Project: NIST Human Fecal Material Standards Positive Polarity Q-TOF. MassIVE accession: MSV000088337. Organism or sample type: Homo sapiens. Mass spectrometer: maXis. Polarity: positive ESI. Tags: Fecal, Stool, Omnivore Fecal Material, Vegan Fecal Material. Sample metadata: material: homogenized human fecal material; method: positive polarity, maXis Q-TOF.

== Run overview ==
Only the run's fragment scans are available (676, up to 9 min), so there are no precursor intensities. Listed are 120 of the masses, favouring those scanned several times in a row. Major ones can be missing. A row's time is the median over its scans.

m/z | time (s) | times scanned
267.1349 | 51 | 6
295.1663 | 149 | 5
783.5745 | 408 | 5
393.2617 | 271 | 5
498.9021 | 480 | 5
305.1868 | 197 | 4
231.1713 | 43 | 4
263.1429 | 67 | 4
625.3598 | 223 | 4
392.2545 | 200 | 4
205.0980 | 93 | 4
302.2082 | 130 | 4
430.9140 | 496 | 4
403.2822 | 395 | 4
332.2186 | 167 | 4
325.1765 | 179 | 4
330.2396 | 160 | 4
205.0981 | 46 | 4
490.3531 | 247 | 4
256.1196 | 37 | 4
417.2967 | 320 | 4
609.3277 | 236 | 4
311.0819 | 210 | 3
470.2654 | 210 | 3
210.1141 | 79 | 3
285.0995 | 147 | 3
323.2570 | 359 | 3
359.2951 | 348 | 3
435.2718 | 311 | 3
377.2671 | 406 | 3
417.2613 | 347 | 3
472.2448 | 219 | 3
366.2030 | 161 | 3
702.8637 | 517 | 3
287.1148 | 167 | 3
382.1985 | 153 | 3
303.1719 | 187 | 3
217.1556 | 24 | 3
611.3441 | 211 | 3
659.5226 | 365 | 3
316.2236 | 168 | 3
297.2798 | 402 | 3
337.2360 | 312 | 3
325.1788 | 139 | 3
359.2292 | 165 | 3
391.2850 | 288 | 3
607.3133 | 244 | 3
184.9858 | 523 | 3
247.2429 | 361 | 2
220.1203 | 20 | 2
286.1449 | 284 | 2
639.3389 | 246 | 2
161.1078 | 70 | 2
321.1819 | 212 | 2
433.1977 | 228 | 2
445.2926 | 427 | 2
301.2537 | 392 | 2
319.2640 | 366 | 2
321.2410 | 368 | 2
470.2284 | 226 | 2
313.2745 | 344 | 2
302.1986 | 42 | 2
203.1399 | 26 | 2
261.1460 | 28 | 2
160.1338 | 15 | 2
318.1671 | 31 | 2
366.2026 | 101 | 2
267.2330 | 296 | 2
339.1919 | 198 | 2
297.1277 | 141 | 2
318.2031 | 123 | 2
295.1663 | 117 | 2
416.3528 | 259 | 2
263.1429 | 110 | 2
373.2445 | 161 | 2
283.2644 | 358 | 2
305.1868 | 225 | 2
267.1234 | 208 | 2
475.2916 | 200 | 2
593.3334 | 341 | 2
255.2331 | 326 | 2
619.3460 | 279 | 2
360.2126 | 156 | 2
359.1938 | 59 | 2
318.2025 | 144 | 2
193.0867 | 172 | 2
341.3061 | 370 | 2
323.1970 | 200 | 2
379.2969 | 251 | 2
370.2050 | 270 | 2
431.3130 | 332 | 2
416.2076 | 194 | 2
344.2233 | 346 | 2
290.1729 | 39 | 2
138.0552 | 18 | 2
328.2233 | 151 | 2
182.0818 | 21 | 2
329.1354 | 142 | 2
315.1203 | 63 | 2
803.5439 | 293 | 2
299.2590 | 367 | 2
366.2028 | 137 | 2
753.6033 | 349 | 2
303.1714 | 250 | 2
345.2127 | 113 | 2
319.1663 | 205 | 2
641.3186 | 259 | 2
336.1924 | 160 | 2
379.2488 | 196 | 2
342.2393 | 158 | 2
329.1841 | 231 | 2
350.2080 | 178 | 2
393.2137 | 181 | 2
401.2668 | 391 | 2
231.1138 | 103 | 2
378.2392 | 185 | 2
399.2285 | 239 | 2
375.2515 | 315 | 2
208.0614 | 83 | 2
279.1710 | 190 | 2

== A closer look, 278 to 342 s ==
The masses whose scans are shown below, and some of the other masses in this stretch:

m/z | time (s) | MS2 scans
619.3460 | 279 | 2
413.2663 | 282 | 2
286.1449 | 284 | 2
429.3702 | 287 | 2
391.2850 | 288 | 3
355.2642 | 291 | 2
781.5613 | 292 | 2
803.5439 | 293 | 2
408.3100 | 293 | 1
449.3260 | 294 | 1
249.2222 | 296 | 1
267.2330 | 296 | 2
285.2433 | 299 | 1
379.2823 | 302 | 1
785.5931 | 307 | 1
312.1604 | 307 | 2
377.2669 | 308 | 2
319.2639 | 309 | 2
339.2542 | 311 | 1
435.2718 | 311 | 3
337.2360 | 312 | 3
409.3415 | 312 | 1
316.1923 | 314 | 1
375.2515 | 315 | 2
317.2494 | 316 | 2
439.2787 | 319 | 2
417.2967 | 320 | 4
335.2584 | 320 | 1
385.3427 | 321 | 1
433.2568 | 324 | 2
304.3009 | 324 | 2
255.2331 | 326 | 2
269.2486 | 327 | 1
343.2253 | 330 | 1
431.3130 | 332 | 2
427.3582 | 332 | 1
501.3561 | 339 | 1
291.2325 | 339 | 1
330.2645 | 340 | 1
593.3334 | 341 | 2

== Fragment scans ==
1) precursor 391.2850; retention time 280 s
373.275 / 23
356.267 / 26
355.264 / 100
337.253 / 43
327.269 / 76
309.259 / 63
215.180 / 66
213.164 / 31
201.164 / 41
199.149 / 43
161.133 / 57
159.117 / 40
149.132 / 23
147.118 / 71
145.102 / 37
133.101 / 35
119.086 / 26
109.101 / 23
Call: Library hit: 12-Ketolithocholic acid; C24H38O4; [M+H]+; C12(C)C(=O)CC3C(CCC4CC(O)CCC43C)C1CCC2C(C)CCC(=O)O.
Fragment ions: 373.275 C24H37O3+ loss of H2O | 355.264 C24H35O2+ loss of 2 H2O | 337.253 C24H33O+ loss of 3 H2O | 327.269 C23H35O+ loss of CH2O2 + H2O | 309.259 C23H33+ | 215.180 C16H23+ | 213.164 C16H21+ | 201.164 C15H21+ | 199.149 C15H19+ | 161.133 C12H17+ | 159.117 C12H15+ | 149.132 C11H17+ | 147.118 C11H15+ | 145.102 C11H13+ | 133.101 C10H13+ | 119.086 C9H11+ | 109.101 C8H13+

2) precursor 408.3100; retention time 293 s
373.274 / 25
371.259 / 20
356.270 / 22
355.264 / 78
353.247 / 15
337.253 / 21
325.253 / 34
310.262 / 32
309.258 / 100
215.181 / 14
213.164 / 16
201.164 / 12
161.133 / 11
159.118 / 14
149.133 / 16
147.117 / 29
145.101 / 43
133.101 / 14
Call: This mass peaks at the same time as that of scan 1, and together they fit one molecule, C24H38O4, as [M+H]+ there and [M+NH4]+ here. Tentatively 12-Ketolithocholic acid, CC(CCC(=O)O)C1CCC2C3CCC4CC(O)CCC4(C)C3CC(=O)C12C (C24H38O4, [M+NH4]+). (p = 0.56).
Fragment ions: 373.274 C24H37O3+ loss of H2O + NH3 | 355.264 C24H35O2+ loss of 2 H2O + NH3 | 337.253 C24H33O+ | 325.253 C23H33O+ | 309.258 C23H33+ | 213.164 C16H21+ | 201.164 C15H21+ | 161.133 C12H17+ | 159.118 C12H15+ | 149.133 C11H17+ | 147.117 C11H15+ | 145.101 C11H13+ | 133.101 C10H13+
Ranked candidates for C24H38O4 [M+NH4]+: 12-Ketolithocholic acid, CC(CCC(=O)O)C1CCC2C3CCC4CC(O)CCC4(C)C3CC(=O)C12C: 0.56 | 7beta-Hydroxy-12-oxo-5beta-cholan-24-oic Acid, CC(CCC(=O)O)C1CCC2C3C(O)CC4CCCCC4(C)C3CC(=O)C12C: 0.07 | 3a,7k-chenodeoxy-cholic-acid, CC(CCC(=O)O)C1CCC2C3C(=O)CC4CC(O)CCC4(C)C3CCC12C: 0.06 | not listed: 0.31

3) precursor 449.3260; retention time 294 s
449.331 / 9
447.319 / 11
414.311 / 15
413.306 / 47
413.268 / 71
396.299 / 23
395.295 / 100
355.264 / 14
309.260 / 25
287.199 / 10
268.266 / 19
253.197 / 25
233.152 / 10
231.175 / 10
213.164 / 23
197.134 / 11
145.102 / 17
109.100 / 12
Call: Ion formula C27H45O5+; adduct and structure open.

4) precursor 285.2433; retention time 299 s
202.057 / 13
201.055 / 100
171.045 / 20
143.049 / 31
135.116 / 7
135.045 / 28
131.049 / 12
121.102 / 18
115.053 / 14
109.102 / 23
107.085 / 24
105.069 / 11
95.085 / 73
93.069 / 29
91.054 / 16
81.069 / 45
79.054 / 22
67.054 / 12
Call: Best ion formula, uncertain: C17H33O3+. This ion alone may not settle the call.

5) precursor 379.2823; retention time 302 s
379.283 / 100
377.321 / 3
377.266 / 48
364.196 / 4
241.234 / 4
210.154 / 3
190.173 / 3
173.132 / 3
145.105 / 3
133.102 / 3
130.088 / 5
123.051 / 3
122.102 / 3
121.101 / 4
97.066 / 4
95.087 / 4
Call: Best ion formula, uncertain: C21H40NaO4+. A better scan would help confirm this.

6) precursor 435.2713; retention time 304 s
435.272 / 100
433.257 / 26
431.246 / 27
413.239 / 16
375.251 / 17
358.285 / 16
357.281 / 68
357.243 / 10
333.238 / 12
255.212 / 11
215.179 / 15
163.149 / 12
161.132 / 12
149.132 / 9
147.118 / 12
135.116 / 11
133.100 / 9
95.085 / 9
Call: Small ions: 163.149 C12H19+, 161.132 C12H17+, 149.132 C11H17+, 147.118 C11H15+, 135.116 C10H15+, 95.085 C7H11+. No formula scored well. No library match.

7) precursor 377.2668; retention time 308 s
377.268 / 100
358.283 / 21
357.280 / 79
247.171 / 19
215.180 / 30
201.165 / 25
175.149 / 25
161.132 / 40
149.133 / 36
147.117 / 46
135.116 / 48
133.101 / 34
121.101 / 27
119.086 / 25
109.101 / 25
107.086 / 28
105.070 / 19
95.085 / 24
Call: Best ion formula, uncertain: C23H37O4+. (p = 0.79).
Fragment ions: 377.268 precursor | 215.180 C16H23+ | 201.165 C15H21+ | 175.149 C13H19+ | 161.132 C12H17+ | 149.133 C11H17+ | 147.117 C11H15+ | 135.116 C10H15+ | 133.101 C10H13+ | 121.101 C9H13+ | 119.086 C9H11+ | 109.101 C8H13+ | 107.086 C8H11+ | 105.070 C8H9+ | 95.085 C7H11+

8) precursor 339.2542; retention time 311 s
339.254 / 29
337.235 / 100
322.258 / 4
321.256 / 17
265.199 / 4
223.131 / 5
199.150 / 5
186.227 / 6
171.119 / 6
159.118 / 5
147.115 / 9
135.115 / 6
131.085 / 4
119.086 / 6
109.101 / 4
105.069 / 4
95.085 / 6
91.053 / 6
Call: Ion formula C20H35O4+; adduct and structure open. A better scan would help confirm this.

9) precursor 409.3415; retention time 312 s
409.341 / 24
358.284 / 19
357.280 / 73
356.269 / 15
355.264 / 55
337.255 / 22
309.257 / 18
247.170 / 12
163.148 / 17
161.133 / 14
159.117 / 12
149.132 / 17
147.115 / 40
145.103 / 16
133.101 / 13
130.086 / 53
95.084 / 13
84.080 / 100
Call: A weak lead: FA 18:2 amide of lysine, C24H44N2O3, [M+H]+. (p = 0.56).
Fragment ions: 409.341 precursor | 309.257 C23H33+ | 163.148 C12H19+ | 161.133 C12H17+ | 159.117 C12H15+ | 149.132 C11H17+ | 133.101 C10H13+ | 130.086 C6H12NO2+ | 84.080 C5H10N+

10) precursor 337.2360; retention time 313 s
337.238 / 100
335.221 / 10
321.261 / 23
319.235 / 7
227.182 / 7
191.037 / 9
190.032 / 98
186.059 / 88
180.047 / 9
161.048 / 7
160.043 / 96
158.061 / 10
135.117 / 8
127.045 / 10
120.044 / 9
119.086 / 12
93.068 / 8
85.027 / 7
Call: Best ion formula, uncertain: C20H33O4+. A better scan would help confirm this. Much of the strong signal is not assigned to this ion.

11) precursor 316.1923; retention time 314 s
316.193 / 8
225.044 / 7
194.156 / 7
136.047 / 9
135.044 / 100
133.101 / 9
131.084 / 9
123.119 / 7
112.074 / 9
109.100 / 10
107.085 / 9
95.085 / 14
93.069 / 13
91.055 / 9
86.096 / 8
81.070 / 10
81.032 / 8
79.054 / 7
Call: Ion formula C19H26NO3+; adduct and structure open. (p = 0.99). Likely class: Benzodioxoles.
Fragment ions: 316.193 precursor | 135.044 C8H7O2+ | 133.101 C10H13+ | 109.100 C8H13+ | 107.085 C8H11+ | 95.085 C7H11+ | 93.069 C7H9+ | 91.055 C7H7+ | 86.096 C5H12N+ | 81.070 C6H9+ | 79.054 C6H7+

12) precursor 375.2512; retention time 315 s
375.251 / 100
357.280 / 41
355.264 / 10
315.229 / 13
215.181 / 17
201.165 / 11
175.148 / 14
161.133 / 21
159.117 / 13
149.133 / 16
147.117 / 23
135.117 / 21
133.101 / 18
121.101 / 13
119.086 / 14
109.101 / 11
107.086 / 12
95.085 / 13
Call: Best ion formula, uncertain: C23H35O4+. (p = 0.78).
Fragment ions: 375.251 precursor | 201.165 C15H21+ | 175.148 C13H19+ | 161.133 C12H17+ | 159.117 C12H15+ | 149.133 C11H17+ | 147.117 C11H15+ | 135.117 C10H15+ | 133.101 C10H13+ | 121.101 C9H13+ | 119.086 C9H11+ | 109.101 C8H13+ | 107.086 C8H11+ | 95.085 C7H11+

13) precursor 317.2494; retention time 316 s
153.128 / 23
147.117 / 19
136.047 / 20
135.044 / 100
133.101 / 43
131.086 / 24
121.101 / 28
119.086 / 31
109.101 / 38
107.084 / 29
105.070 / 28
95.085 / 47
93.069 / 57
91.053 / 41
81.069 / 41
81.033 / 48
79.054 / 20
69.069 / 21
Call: Small ions: 153.128 C10H17O+, 133.101 C10H13+, 131.086 C10H11+, 119.086 C9H11+, 109.101 C8H13+, 105.070 C8H9+, 95.085 C7H11+, 93.069 C7H9+, 81.069 C6H9+, 79.054 C6H7+, 69.069 C5H9+. No formula scored well. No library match.

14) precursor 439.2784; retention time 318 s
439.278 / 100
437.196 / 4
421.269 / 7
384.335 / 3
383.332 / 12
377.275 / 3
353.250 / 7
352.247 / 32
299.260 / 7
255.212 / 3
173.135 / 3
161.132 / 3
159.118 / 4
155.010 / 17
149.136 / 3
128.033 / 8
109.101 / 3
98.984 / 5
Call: Likely formula C21H40N2O6 ([M+Na]+, ion C21H40N2NaO6+). (p = 0.74).
Fragment ions: 439.278 precursor | 421.269 C21H38N2NaO5+ loss of H2O | 377.275 C20H38N2NaO3+ loss of CH2O3 | 299.260 C18H35O3+ | 255.212 C19H27+ | 161.132 C12H17+ | 159.118 C12H15+ | 128.033 C3H7NNaO3+ | 109.101 C8H13+

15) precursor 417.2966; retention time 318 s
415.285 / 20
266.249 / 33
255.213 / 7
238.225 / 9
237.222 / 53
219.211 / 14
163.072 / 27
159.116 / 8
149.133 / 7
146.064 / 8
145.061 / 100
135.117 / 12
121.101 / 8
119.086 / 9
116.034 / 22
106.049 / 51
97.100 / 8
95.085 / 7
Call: Appears at about the same time as scan 14, and the two masses fit one molecule, C21H40N2O6, as [M+Na]+ there and [M+H]+ here. That would make the ion C21H41N2O6+.
Fragment ions: 266.249 C17H32NO+ | 237.222 C16H29O+ | 219.211 C16H27+ | 163.072 C5H11N2O4+ | 159.116 C12H15+ | 149.133 C11H17+ | 145.061 C5H9N2O3+ | 135.117 C10H15+ | 121.101 C9H13+ | 119.086 C9H11+ | 116.034 C4H6NO3+ | 106.049 C3H8NO3+ | 95.085 C7H11+
Ranked candidates for C21H40N2O6 [M+H]+: CCCCCCCCCCCCCC(O)CC(=O)NCC(=O)NC(CO)C(=O)O (in silico): 0.13 | CC(C)CCCCCCCCCCC(O)CC(=O)NCC(=O)NC(CO)C(=O)O (in silico): 0.07 | not listed: 0.80

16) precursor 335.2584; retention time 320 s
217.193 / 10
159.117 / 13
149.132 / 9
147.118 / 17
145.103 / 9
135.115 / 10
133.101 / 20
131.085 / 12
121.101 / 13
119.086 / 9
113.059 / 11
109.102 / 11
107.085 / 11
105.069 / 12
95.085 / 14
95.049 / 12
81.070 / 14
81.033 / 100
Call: Ion formula C21H35O3+; adduct and structure open. (p = 0.99).
Fragment ions: 159.117 C12H15+ | 149.132 C11H17+ | 133.101 C10H13+ | 131.085 C10H11+ | 121.101 C9H13+ | 119.086 C9H11+ | 109.102 C8H13+ | 107.085 C8H11+ | 105.069 C8H9+ | 95.085 C7H11+ | 95.049 C6H7O+ | 81.070 C6H9+ | 81.033 C5H5O+

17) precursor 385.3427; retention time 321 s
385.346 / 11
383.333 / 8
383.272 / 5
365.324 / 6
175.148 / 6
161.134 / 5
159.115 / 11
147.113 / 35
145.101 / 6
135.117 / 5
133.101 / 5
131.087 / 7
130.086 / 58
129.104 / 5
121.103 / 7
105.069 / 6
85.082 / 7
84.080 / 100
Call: Level 3: C22H44N2O3 | [M+H]+ | Lys-C16:0 or isomer | CCCCCCCCCCCCCCCC(=O)NC(CCCCN)C(=O)O Branching and double-bond position are not determined by this spectrum.
Fragment ions: 385.346 precursor | 147.113 C6H15N2O2+ | 130.086 C6H12NO2+ | 84.080 C5H10N+

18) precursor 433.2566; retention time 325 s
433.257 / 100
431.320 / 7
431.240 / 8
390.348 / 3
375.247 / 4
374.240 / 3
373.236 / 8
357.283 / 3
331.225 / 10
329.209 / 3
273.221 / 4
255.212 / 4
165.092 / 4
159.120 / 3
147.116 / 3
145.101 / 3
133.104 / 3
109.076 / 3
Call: Likely formula C23H38O6 ([M+Na]+, ion C23H38NaO6+). (p = 0.94).
Fragment ions: 433.257 precursor | 373.236 C21H34NaO4+ loss of C2H4O2 | 331.225 C19H32NaO3+ | 329.209 C19H30NaO3+ | 273.221 C19H29O+ | 255.212 C19H27+ | 165.092 C10H13O2+ | 147.116 C11H15+ | 145.101 C11H13+

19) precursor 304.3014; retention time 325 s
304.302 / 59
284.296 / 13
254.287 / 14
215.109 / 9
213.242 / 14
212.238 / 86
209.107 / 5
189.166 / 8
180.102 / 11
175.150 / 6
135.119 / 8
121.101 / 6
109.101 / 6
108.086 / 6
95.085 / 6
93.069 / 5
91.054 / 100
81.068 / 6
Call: [M]+ of C21H38N: Benzododecinium, CCCCCCCCCCCC[N+](C)(C)Cc1ccccc1, or an isomer much like it. A better scan would help confirm this. (p = 0.90).
Fragment ions: 304.302 precursor | 212.238 C14H30N+ loss of C7H8 | 121.101 C9H13+ | 109.101 C8H13+ | 95.085 C7H11+ | 93.069 C7H9+ | 91.054 C7H7+

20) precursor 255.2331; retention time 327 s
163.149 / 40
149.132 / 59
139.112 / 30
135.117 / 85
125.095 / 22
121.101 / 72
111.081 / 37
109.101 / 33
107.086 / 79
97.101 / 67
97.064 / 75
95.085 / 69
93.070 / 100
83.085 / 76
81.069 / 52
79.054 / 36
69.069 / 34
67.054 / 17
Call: Ion formula C16H31O2+; adduct and structure open. (p = 1.00). Likely class: Fatty Acyls.
Fragment ions: 139.112 C9H15O+ | 135.117 C10H15+ | 125.095 C8H13O+ | 121.101 C9H13+ | 111.081 C7H11O+ | 109.101 C8H13+ | 107.086 C8H11+ | 97.101 C7H13+ | 97.064 C6H9O+ | 95.085 C7H11+ | 93.070 C7H9+ | 83.085 C6H11+ | 81.069 C6H9+ | 79.054 C6H7+ | 69.069 C5H9+ | 67.054 C5H7+

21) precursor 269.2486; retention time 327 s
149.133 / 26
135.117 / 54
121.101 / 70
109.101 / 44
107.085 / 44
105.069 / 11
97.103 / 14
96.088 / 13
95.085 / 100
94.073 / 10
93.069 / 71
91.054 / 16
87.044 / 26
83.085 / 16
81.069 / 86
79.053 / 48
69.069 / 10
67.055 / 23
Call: Ion formula C17H33O2+; adduct and structure open. (p = 1.00).
Fragment ions: 135.117 C10H15+ | 121.101 C9H13+ | 109.101 C8H13+ | 105.069 C8H9+ | 95.085 C7H11+ | 91.054 C7H7+ | 87.044 C4H7O2+ | 83.085 C6H11+ | 81.069 C6H9+ | 69.069 C5H9+ | 67.055 C5H7+

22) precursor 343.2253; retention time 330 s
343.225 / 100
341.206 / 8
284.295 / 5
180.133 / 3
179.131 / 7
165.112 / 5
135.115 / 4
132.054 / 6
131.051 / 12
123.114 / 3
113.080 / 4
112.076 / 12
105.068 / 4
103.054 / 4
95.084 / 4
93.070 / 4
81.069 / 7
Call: Best ion formula, uncertain: C22H31O3+. A better scan would help confirm this.

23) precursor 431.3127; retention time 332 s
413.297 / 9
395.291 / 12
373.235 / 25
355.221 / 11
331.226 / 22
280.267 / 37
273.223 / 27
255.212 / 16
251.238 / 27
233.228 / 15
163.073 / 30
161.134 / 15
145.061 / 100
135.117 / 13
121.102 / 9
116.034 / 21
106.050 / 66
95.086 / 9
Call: Likely formula C22H42N2O6 ([M+H]+, ion C22H43N2O6+). (p = 0.96).
Fragment ions: 395.291 C22H39N2O4+ loss of 2 H2O | 373.235 C18H33N2O6+ loss of C4H10 | 331.226 C21H31O3+ | 255.212 C19H27+ | 251.238 C17H31O+ | 145.061 C5H9N2O3+ | 135.117 C10H15+ | 121.102 C9H13+ | 116.034 C4H6NO3+ | 106.050 C3H8NO3+ | 95.086 C7H11+

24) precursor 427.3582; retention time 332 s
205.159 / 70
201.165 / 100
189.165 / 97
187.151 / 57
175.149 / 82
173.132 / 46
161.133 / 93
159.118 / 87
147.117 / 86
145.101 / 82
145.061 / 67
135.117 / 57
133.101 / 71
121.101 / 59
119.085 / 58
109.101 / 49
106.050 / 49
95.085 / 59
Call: Ion formula C29H47O2+; adduct and structure open. (p = 1.00).
Fragment ions: 205.159 C14H21O+ | 189.165 C14H21+ | 175.149 C13H19+ | 173.132 C13H17+ | 161.133 C12H17+ | 159.118 C12H15+ | 147.117 C11H15+ | 145.101 C11H13+ | 135.117 C10H15+ | 133.101 C10H13+ | 121.101 C9H13+ | 119.085 C9H11+ | 109.101 C8H13+ | 95.085 C7H11+

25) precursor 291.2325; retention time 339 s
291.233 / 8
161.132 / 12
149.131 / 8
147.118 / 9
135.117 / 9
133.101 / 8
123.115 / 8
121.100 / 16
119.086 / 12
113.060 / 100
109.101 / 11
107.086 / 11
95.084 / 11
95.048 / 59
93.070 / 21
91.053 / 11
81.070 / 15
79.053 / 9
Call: Ion formula C19H31O2+; adduct and structure open. (p = 1.00).
Fragment ions: 291.233 precursor | 161.132 C12H17+ | 147.118 C11H15+ | 135.117 C10H15+ | 133.101 C10H13+ | 119.086 C9H11+ | 113.060 C6H9O2+ | 109.101 C8H13+ | 107.086 C8H11+ | 95.048 C6H7O+ | 93.070 C7H9+ | 81.070 C6H9+

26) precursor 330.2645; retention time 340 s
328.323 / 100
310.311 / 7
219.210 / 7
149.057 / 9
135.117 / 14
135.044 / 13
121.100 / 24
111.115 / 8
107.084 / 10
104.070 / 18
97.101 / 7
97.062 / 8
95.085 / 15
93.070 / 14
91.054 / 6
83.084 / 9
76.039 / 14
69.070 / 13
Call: Ion formula C18H36NO4+; adduct and structure open. (p = 0.94).
Fragment ions: 219.210 C16H27+ | 135.117 C10H15+ | 135.044 C8H7O2+ | 121.100 C9H13+ | 104.070 C4H10NO2+ | 97.101 C7H13+ | 95.085 C7H11+ | 93.070 C7H9+ | 91.054 C7H7+ | 76.039 C2H6NO2+ | 69.070 C5H9+

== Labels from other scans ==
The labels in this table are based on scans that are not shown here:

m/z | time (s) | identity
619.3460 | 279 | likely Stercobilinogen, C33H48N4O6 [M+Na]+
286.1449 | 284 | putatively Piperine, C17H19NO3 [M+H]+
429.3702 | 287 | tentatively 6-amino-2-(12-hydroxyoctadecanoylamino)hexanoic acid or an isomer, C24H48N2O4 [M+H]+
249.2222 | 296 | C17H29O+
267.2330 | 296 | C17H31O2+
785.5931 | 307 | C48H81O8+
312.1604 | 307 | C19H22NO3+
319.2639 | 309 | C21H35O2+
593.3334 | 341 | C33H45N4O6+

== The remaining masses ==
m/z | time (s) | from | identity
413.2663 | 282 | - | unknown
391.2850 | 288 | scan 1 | putatively 12-Ketolithocholic acid, C24H38O4 [M+H]+
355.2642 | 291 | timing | probably [M+H-2H2O]+ of the molecule that gives 391.2850 (putatively 12-Ketolithocholic acid)
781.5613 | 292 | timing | probably [2M+H]+ of the molecule that gives 391.2850 (putatively 12-Ketolithocholic acid)
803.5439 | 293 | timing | probably [2M+Na]+ of the molecule that gives 391.2850 (putatively 12-Ketolithocholic acid)
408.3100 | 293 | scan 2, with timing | probably [M+NH4]+ of the molecule that gives 391.2850 (putatively 12-Ketolithocholic acid)
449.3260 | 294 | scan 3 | probably C27H45O5+
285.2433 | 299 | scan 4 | tentatively C17H33O3+
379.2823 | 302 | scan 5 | tentatively C21H40NaO4+
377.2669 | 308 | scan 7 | tentatively C23H37O4+
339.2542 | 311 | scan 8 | probably C20H35O4+
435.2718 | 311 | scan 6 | unknown
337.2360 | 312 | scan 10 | tentatively C20H33O4+ (the spectrum may be mixed)
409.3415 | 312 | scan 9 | tentatively FA 18:2 amide of lysine, C24H44N2O3 [M+H]+
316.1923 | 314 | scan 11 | C19H26NO3+
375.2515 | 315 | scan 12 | tentatively C23H35O4+
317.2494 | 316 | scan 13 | unknown
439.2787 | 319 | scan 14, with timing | probably [M+Na]+ of the molecule that gives 417.2967 (C21H40N2O6)
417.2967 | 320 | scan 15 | probably C21H40N2O6 [M+H]+
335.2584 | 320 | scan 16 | C21H35O3+
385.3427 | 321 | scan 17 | tentatively Lys-C16:0 or an isomer, C22H44N2O3 [M+H]+
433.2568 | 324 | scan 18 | probably C23H38O6 [M+Na]+
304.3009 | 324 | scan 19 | likely Benzododecinium or an isomer, C21H38N [M]+, usually a lab contaminant
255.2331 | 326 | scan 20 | C16H31O2+
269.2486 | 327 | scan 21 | C17H33O2+
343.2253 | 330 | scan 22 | tentatively C22H31O3+
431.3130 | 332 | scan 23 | probably C22H42N2O6 [M+H]+
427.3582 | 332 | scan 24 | C29H47O2+
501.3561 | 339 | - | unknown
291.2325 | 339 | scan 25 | C19H31O2+
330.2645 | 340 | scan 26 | C18H36NO4+

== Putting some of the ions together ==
- At 288 s, 5 masses probably come from one molecule, putatively 12-Ketolithocholic acid (C24H38O4): 391.2850 [M+H]+, 408.3100 [M+NH4]+, 355.2642 [M+H-2H2O]+, 781.5613 [2M+H]+ and 803.5439 [2M+Na]+.
- At 320 s, 2 masses probably come from one molecule, C21H40N2O6: 417.2967 [M+H]+ and 439.2787 [M+Na]+.